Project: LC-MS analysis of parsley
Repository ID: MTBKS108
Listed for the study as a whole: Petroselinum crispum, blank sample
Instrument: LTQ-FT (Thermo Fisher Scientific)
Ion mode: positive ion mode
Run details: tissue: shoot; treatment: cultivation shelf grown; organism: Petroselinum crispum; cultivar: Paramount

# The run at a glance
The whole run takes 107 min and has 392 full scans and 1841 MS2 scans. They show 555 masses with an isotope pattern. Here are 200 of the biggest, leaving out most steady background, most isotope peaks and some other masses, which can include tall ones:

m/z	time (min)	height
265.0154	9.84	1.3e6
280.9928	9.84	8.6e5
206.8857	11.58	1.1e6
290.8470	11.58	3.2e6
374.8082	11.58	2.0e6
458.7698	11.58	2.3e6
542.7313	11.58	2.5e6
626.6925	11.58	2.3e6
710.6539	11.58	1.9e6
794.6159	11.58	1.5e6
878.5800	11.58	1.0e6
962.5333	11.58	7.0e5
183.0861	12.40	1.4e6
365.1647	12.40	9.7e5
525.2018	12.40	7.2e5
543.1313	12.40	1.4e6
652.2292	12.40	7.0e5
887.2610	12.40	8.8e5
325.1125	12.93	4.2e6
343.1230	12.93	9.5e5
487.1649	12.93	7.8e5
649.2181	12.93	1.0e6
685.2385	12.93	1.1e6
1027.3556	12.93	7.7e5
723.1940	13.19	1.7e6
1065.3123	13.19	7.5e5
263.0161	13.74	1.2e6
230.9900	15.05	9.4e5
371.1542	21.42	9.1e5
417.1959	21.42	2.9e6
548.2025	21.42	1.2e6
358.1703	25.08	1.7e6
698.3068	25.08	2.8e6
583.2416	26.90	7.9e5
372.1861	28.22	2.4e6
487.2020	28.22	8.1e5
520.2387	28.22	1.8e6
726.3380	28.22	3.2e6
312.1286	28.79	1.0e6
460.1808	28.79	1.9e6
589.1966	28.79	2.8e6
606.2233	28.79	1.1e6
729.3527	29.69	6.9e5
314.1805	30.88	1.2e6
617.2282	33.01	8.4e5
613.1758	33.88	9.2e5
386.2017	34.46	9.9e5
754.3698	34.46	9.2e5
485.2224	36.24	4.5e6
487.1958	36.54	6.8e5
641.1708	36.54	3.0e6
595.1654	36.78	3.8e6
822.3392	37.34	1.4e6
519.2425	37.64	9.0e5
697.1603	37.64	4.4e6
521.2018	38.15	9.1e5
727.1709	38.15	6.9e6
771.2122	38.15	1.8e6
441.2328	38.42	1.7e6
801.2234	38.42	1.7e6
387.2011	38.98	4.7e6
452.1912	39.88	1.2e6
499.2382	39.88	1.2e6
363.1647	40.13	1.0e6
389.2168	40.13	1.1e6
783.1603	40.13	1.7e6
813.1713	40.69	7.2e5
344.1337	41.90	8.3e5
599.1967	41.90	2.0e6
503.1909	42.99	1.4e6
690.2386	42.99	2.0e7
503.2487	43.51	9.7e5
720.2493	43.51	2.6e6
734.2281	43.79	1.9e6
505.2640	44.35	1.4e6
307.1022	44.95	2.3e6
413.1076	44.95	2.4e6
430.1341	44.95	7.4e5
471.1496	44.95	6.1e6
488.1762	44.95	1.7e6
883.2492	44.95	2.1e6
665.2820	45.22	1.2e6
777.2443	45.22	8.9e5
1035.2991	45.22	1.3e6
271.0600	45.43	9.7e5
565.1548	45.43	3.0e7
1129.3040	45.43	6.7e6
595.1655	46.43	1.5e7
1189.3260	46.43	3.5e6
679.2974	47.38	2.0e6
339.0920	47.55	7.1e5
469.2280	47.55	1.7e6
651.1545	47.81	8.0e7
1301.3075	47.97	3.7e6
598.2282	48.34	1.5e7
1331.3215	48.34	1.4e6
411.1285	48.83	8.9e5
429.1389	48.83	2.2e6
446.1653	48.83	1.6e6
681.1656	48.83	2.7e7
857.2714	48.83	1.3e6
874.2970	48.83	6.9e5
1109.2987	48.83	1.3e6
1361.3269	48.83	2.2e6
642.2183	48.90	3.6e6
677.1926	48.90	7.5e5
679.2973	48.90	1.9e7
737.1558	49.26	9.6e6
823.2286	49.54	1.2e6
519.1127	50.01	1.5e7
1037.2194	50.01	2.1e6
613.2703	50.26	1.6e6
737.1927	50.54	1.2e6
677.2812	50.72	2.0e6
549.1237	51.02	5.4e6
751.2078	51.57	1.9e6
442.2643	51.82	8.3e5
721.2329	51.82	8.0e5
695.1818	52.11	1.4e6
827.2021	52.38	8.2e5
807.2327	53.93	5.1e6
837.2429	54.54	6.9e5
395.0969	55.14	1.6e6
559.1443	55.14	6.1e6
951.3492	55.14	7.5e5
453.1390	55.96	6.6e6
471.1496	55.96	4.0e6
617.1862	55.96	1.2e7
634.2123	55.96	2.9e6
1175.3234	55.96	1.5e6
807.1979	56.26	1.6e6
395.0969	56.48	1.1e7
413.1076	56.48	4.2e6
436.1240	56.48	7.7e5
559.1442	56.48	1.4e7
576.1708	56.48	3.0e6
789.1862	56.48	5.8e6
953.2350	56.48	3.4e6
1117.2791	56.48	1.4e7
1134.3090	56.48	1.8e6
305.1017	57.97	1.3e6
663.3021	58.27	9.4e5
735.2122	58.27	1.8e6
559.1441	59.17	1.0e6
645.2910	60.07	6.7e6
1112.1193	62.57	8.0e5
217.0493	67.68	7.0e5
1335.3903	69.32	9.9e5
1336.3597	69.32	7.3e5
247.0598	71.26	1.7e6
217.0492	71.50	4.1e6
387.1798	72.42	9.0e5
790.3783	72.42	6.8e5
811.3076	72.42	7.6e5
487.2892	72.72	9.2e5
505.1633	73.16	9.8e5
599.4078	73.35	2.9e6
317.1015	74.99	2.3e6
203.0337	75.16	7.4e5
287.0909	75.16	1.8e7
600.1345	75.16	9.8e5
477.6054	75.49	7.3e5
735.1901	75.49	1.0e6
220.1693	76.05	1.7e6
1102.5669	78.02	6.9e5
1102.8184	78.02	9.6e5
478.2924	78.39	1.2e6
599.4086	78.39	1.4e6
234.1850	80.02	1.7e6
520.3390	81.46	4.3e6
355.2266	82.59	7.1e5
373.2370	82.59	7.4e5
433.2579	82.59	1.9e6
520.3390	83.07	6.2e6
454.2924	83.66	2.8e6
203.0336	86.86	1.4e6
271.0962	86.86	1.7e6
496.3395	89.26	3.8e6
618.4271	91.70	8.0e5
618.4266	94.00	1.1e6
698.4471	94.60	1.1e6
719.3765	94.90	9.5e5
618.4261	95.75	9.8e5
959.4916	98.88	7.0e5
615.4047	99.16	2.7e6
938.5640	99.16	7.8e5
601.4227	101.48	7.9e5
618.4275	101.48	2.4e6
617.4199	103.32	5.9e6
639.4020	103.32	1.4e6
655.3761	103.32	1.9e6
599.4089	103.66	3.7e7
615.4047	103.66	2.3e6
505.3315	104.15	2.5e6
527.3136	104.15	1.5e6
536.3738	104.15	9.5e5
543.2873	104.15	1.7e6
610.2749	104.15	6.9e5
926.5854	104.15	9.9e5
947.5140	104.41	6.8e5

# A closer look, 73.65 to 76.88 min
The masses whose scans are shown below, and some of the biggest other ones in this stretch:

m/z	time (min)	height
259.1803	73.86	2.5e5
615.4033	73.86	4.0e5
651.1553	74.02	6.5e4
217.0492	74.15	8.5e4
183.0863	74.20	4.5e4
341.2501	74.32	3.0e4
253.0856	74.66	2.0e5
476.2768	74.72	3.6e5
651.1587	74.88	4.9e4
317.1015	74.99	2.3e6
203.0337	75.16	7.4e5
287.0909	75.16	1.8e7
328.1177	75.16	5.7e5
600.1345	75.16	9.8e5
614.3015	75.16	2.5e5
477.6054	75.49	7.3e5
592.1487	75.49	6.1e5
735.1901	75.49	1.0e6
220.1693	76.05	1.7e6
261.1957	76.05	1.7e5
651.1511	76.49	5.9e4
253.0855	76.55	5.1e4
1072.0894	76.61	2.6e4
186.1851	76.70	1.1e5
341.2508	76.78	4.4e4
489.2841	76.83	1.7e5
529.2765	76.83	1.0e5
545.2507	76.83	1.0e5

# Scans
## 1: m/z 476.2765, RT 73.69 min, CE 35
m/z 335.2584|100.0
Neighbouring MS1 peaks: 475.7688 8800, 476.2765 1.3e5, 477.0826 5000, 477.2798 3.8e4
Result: The ion is C23H43NO7P+. Likely class: Glycerophospholipids.
Annotated peaks: 335.2584 C21H35O3+ (loss of C2H8NO4P)

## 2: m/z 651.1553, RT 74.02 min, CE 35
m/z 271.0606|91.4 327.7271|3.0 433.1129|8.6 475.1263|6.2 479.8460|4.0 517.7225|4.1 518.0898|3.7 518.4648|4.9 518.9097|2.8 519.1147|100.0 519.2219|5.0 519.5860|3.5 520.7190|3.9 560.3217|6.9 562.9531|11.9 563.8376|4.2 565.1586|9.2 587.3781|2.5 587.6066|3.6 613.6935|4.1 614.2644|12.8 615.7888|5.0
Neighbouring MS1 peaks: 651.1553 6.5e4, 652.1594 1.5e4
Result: Best ion formula, uncertain: C29H31O17+. This spectrum alone may not be enough to confirm it.
Annotated peaks: 271.0606 C15H11O5+; 433.1129 C21H21O10+; 519.1147 C24H23O13+ (loss of C5H8O4)

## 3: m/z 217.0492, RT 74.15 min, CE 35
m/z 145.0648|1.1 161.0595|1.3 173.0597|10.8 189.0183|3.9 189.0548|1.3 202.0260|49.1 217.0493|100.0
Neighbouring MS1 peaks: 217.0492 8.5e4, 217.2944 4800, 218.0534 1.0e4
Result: [M+H]+ of C12H8O4; a weak lead is Isobergaptene, COc1cc2occc2c2oc(=O)ccc12 or something close to it. Likely class: Coumarins and derivatives.
Annotated peaks: 173.0597 C11H9O2+ (loss of CO2); 202.0260 C11H6O4+•; 217.0493 precursor

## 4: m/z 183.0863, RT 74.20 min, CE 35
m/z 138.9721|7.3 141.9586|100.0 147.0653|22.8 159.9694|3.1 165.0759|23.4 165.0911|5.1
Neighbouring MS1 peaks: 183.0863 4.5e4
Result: The ion is C6H15O6+. Much of the strong signal is not assigned to this ion.

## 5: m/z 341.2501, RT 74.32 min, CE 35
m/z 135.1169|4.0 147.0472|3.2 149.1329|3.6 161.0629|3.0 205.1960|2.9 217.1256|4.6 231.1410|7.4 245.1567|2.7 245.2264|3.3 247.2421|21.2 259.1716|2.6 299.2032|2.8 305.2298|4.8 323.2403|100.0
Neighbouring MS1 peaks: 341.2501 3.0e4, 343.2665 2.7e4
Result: Likely formula C20H36O2S ([M+H]+, ion C20H37O2S+).
Annotated peaks: 135.1169 C10H15+; 217.1256 C11H21O2S+ (loss of C9H16); 231.1410 C12H23O2S+ (loss of C8H14); 247.2421 C18H31+ (loss of C2H6O2S); 305.2298 C20H33S+ (loss of 2 H2O); 323.2403 C20H35OS+ (loss of H2O)
Ranked candidates for C20H36O2S [M+H]+: 18% 2-[(9Z,12Z)-octadeca-9,12-dienyl]sulfanylacetic acid, CCCCCC=CCC=CCCCCCCCCSCC(=O)O; 82% none of these

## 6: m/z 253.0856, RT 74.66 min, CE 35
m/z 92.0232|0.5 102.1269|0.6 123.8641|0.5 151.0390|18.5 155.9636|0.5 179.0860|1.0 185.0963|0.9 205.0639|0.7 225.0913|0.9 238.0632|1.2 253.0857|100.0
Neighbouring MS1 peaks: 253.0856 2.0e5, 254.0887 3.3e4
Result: The ion is C16H13O3+.
Annotated peaks: 151.0390 C8H7O3+ (loss of C8H6); 179.0860 C14H11+ (loss of C2H2O3); 225.0913 C15H13O2+ (loss of CO); 253.0857 precursor

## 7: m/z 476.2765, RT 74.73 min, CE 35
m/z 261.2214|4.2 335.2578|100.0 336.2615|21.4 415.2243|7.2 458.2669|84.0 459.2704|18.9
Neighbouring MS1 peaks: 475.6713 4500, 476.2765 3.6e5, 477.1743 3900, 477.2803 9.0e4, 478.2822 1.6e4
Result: Lipid: LPE 18:3 (C23H42NO7P, [M+H]+).
Annotated peaks: 261.2214 C18H29O+; 335.2578 C21H35O3+ (loss of C2H8NO4P); 415.2243 C21H36O6P+ (loss of C2H7NO); 458.2669 C23H41NO6P+ (loss of H2O)

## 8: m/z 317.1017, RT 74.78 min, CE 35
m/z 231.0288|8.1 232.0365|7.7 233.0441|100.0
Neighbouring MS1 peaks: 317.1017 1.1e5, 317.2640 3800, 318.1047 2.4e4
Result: The ion is C17H17O6+. Likely class: Coumarins and derivatives.
Annotated peaks: 231.0288 C12H7O5+ (loss of C5H10O); 233.0441 C12H9O5+ (loss of C5H8O)

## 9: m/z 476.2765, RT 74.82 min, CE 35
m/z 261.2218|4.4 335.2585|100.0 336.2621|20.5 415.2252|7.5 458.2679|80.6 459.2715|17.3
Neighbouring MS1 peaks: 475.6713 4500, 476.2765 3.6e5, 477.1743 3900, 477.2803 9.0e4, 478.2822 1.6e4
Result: [M+H]+ of LPE 18:3, C23H42NO7P (rule-based lipid annotation). The chain is known only by its carbons and double bonds.
Annotated peaks: 261.2218 C18H29O+; 335.2585 C21H35O3+ (loss of C2H8NO4P); 415.2252 C21H36O6P+ (loss of C2H7NO); 458.2679 C23H41NO6P+ (loss of H2O)

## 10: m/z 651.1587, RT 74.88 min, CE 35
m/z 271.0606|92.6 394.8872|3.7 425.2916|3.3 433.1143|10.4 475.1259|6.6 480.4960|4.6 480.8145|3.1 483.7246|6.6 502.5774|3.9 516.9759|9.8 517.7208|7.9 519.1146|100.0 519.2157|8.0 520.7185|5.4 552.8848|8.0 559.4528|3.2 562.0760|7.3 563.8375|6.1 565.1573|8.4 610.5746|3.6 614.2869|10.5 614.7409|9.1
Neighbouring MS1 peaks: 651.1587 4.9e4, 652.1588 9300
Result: Tentative formulas, best first: C26H35O17S+ 0.12. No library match.

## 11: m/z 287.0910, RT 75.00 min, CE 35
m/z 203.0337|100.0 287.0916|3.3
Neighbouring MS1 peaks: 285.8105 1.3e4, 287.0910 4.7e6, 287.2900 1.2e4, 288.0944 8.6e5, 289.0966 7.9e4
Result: [M+H]+ of C16H14O5; a weak lead is Pabulenol, C=C(C)C(O)COc1c2ccoc2cc2oc(=O)ccc12 or something close to it. Likely class: Coumarins and derivatives.
Annotated peaks: 203.0337 C11H7O4+ (loss of C5H8O); 287.0916 precursor

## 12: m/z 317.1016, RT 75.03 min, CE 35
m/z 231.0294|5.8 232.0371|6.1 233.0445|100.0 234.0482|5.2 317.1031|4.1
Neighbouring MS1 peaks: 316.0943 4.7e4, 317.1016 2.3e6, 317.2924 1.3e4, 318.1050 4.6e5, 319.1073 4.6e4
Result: The ion is C17H17O6+. Likely class: Coumarins and derivatives.
Annotated peaks: 231.0294 C12H7O5+ (loss of C5H10O); 233.0445 C12H9O5+ (loss of C5H8O); 317.1031 precursor

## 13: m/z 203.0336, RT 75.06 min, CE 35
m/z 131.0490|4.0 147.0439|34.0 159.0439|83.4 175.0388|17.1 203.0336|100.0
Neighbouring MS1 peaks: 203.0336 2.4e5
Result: Comes out with scan 11, which has this ion among its fragments, so it may be a piece formed before the scan. Going by this scan only: The ion is C11H7O4+. Likely class: Coumarins and derivatives. May be an in-source fragment.
Annotated peaks: 131.0490 C9H7O+ (loss of C2O3); 147.0439 C9H7O2+ (loss of C2O2); 159.0439 C10H7O2+ (loss of CO2); 175.0388 C10H7O3+ (loss of CO); 203.0336 precursor

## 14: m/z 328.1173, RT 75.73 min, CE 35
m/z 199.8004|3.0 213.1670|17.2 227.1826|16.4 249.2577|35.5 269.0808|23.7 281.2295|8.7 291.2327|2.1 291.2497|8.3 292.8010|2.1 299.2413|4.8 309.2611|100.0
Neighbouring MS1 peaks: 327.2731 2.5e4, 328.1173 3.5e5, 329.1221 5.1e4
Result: Best ion formula, uncertain: C18H18NO5+. This ion alone may not settle the call. Much of the strong signal is not assigned to this ion.

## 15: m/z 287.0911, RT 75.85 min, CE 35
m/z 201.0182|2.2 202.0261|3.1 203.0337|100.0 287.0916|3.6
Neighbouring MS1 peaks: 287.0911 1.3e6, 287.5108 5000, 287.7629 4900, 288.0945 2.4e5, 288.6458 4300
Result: [M+H]+ of C16H14O5; a weak lead is Pabulenol, C=C(C)C(O)COc1c2ccoc2cc2oc(=O)ccc12 or something close to it. Likely class: Coumarins and derivatives.
Annotated peaks: 203.0337 C11H7O4+ (loss of C5H8O); 287.0916 precursor

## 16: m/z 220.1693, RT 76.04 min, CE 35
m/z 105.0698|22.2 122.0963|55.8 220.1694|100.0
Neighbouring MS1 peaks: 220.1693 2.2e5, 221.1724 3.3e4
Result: Likely formula C14H21NO ([M+H]+, ion C14H22NO+). Likely class: Fatty Acyls. A better scan would help confirm this.
Annotated peaks: 105.0698 C8H9+ (loss of C6H13NO); 122.0963 C8H12N+ (loss of C6H10O); 220.1694 precursor
Ranked candidates for C14H21NO [M+H]+: 12% 3-methyl-N-(2-phenylethyl)pentanamide, CCC(C)CC(=O)NCCc1ccccc1; 8% Phenylethylamide 219.2, CCCCCC(=O)NCCc1ccccc1; 80% none of these

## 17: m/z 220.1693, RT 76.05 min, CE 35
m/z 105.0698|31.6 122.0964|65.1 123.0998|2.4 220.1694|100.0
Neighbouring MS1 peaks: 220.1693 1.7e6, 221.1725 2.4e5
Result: Likely formula C14H21NO ([M+H]+, ion C14H22NO+). Likely class: Fatty Acyls.
Annotated peaks: 105.0698 C8H9+ (loss of C6H13NO); 122.0964 C8H12N+ (loss of C6H10O); 220.1694 precursor
Ranked candidates for C14H21NO [M+H]+: 13% 3-methyl-N-(2-phenylethyl)pentanamide, CCC(C)CC(=O)NCCc1ccccc1; 9% Phenylethylamide 219.2, CCCCCC(=O)NCCc1ccccc1; 78% none of these

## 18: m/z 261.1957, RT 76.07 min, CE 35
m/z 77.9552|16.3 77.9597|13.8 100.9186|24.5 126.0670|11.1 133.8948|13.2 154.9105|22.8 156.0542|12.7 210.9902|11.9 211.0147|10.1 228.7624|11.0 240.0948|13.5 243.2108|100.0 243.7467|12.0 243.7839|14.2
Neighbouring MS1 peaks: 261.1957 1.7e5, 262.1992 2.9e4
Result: The ion is C16H25N2O+. This ion alone may not settle the call. Much of the strong signal is not assigned to this ion.

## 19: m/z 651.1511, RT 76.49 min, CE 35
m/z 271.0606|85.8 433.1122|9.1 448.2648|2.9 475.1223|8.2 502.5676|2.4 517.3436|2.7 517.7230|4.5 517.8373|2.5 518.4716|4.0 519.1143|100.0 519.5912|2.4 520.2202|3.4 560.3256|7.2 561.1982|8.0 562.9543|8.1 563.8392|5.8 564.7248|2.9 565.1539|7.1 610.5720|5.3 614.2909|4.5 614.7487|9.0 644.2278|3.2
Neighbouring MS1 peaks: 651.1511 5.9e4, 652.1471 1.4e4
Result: Tentative formulas, best first: C27H32NaO17+ 0.20. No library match.

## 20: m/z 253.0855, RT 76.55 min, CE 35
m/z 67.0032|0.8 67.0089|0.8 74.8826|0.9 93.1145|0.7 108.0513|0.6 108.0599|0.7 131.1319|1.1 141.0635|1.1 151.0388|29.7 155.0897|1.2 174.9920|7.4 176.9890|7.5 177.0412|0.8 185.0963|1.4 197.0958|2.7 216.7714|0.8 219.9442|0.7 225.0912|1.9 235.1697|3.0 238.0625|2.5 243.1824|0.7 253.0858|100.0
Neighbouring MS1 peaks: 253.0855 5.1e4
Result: Likely formula C16H12O3 ([M+H]+, ion C16H13O3+).
Annotated peaks: 151.0388 C8H7O3+ (loss of C8H6); 197.0958 C14H13O+ (loss of C2O2); 225.0912 C15H13O2+ (loss of CO); 253.0858 precursor

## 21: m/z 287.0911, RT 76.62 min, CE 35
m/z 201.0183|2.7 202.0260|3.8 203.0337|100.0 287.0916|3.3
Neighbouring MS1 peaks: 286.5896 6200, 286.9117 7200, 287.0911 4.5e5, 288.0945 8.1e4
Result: [M+H]+ of C16H14O5; a weak lead is Pabulenol, C=C(C)C(O)COc1c2ccoc2cc2oc(=O)ccc12 or something close to it. Likely class: Coumarins and derivatives.
Annotated peaks: 203.0337 C11H7O4+ (loss of C5H8O); 287.0916 precursor

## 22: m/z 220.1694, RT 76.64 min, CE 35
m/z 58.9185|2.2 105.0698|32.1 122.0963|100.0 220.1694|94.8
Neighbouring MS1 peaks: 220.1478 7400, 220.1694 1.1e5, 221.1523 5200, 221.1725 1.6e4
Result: [M+H]+ of C14H21NO; a weak lead is Phenylethylamide 219.2, CCCCCC(=O)NCCc1ccccc1 or something close to it.
Annotated peaks: 105.0698 C8H9+ (loss of C6H13NO); 122.0963 C8H12N+ (loss of C6H10O); 220.1694 precursor
Ranked candidates for C14H21NO [M+H]+: 31% Phenylethylamide 219.2, CCCCCC(=O)NCCc1ccccc1; 69% none of these

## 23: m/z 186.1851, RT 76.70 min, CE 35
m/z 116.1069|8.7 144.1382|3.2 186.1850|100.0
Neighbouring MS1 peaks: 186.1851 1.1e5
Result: Likely formula C11H23NO ([M+H]+, ion C11H24NO+).
Annotated peaks: 116.1069 C6H14NO+ (loss of C5H10); 144.1382 C8H18NO+ (loss of C3H6); 186.1850 precursor

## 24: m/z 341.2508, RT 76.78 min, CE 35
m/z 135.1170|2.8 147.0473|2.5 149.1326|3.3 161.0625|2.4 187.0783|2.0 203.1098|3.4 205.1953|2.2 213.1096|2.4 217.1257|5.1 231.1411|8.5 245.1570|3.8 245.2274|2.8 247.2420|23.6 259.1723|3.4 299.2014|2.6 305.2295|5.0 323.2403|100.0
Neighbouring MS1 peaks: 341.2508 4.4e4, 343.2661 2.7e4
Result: Likely formula C20H36O2S ([M+H]+, ion C20H37O2S+).
Annotated peaks: 217.1257 C11H21O2S+ (loss of C9H16); 231.1411 C12H23O2S+ (loss of C8H14); 247.2420 C18H31+ (loss of C2H6O2S); 305.2295 C20H33S+ (loss of 2 H2O); 323.2403 C20H35OS+ (loss of H2O)
Ranked candidates for C20H36O2S [M+H]+: 18% 2-[(9Z,12Z)-octadeca-9,12-dienyl]sulfanylacetic acid, CCCCCC=CCC=CCCCCCCCCSCC(=O)O; 82% none of these

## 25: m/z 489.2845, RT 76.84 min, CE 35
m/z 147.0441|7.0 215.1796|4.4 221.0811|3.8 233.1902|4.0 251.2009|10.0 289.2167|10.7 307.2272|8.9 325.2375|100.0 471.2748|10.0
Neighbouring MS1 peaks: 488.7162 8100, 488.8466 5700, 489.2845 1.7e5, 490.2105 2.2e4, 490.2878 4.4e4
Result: Best ion formula, uncertain: C28H41O7+.
Annotated peaks: 147.0441 C9H7O2+; 215.1796 C16H23+; 233.1902 C16H25O+; 251.2009 C16H27O2+; 289.2167 C19H29O2+; 307.2272 C19H31O3+ (loss of C9H10O4); 325.2375 C19H33O4+ (loss of C9H8O3); 471.2748 C28H39O6+ (loss of H2O)

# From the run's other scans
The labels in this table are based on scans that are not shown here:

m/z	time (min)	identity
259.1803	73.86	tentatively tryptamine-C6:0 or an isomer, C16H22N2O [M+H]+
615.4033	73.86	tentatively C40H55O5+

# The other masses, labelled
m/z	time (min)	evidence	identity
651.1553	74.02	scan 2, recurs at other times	tentatively C29H31O17+ (perhaps background, or a peak's tail)
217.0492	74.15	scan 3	tentatively Isobergaptene or an isomer, C12H8O4 [M+H]+
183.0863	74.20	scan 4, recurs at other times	probably C6H15O6+ (the spectrum may be mixed) (perhaps background, or a peak's tail)
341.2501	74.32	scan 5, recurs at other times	probably C20H36O2S [M+H]+ (perhaps background, or a peak's tail)
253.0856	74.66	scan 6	C16H13O3+
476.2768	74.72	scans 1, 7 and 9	LPE 18:3, C23H42NO7P [M+H]+
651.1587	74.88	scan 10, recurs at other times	unlabelled (perhaps background, or a peak's tail)
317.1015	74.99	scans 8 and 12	C17H17O6+
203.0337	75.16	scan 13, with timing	C11H7O4+, probably an in-source fragment of the molecule that gives 287.0909 (tentatively Pabulenol or an isomer)
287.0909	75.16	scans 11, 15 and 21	tentatively Pabulenol or an isomer, C16H14O5 [M+H]+
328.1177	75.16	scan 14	tentatively C18H18NO5+ (the spectrum may be mixed)
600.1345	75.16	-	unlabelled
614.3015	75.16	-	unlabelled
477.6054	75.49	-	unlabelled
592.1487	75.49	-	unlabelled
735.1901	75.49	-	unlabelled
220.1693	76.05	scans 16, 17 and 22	tentatively Phenylethylamide 219.2 or an isomer, C14H21NO [M+H]+
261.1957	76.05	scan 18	probably C16H25N2O+ (the spectrum may be mixed)
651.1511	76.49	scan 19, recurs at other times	unlabelled (perhaps background, or a peak's tail)
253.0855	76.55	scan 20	probably C16H12O3 [M+H]+
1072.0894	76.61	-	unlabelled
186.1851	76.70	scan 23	probably C11H23NO [M+H]+
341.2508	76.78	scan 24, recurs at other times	probably C20H36O2S [M+H]+ (perhaps background, or a peak's tail)
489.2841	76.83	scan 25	tentatively C28H41O7+
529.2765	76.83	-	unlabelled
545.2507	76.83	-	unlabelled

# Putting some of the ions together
- At 75.16 min, 2 masses probably come from one molecule, tentatively Pabulenol or an isomer (C16H14O5): 287.0909 [M+H]+ and 203.0337 fragment.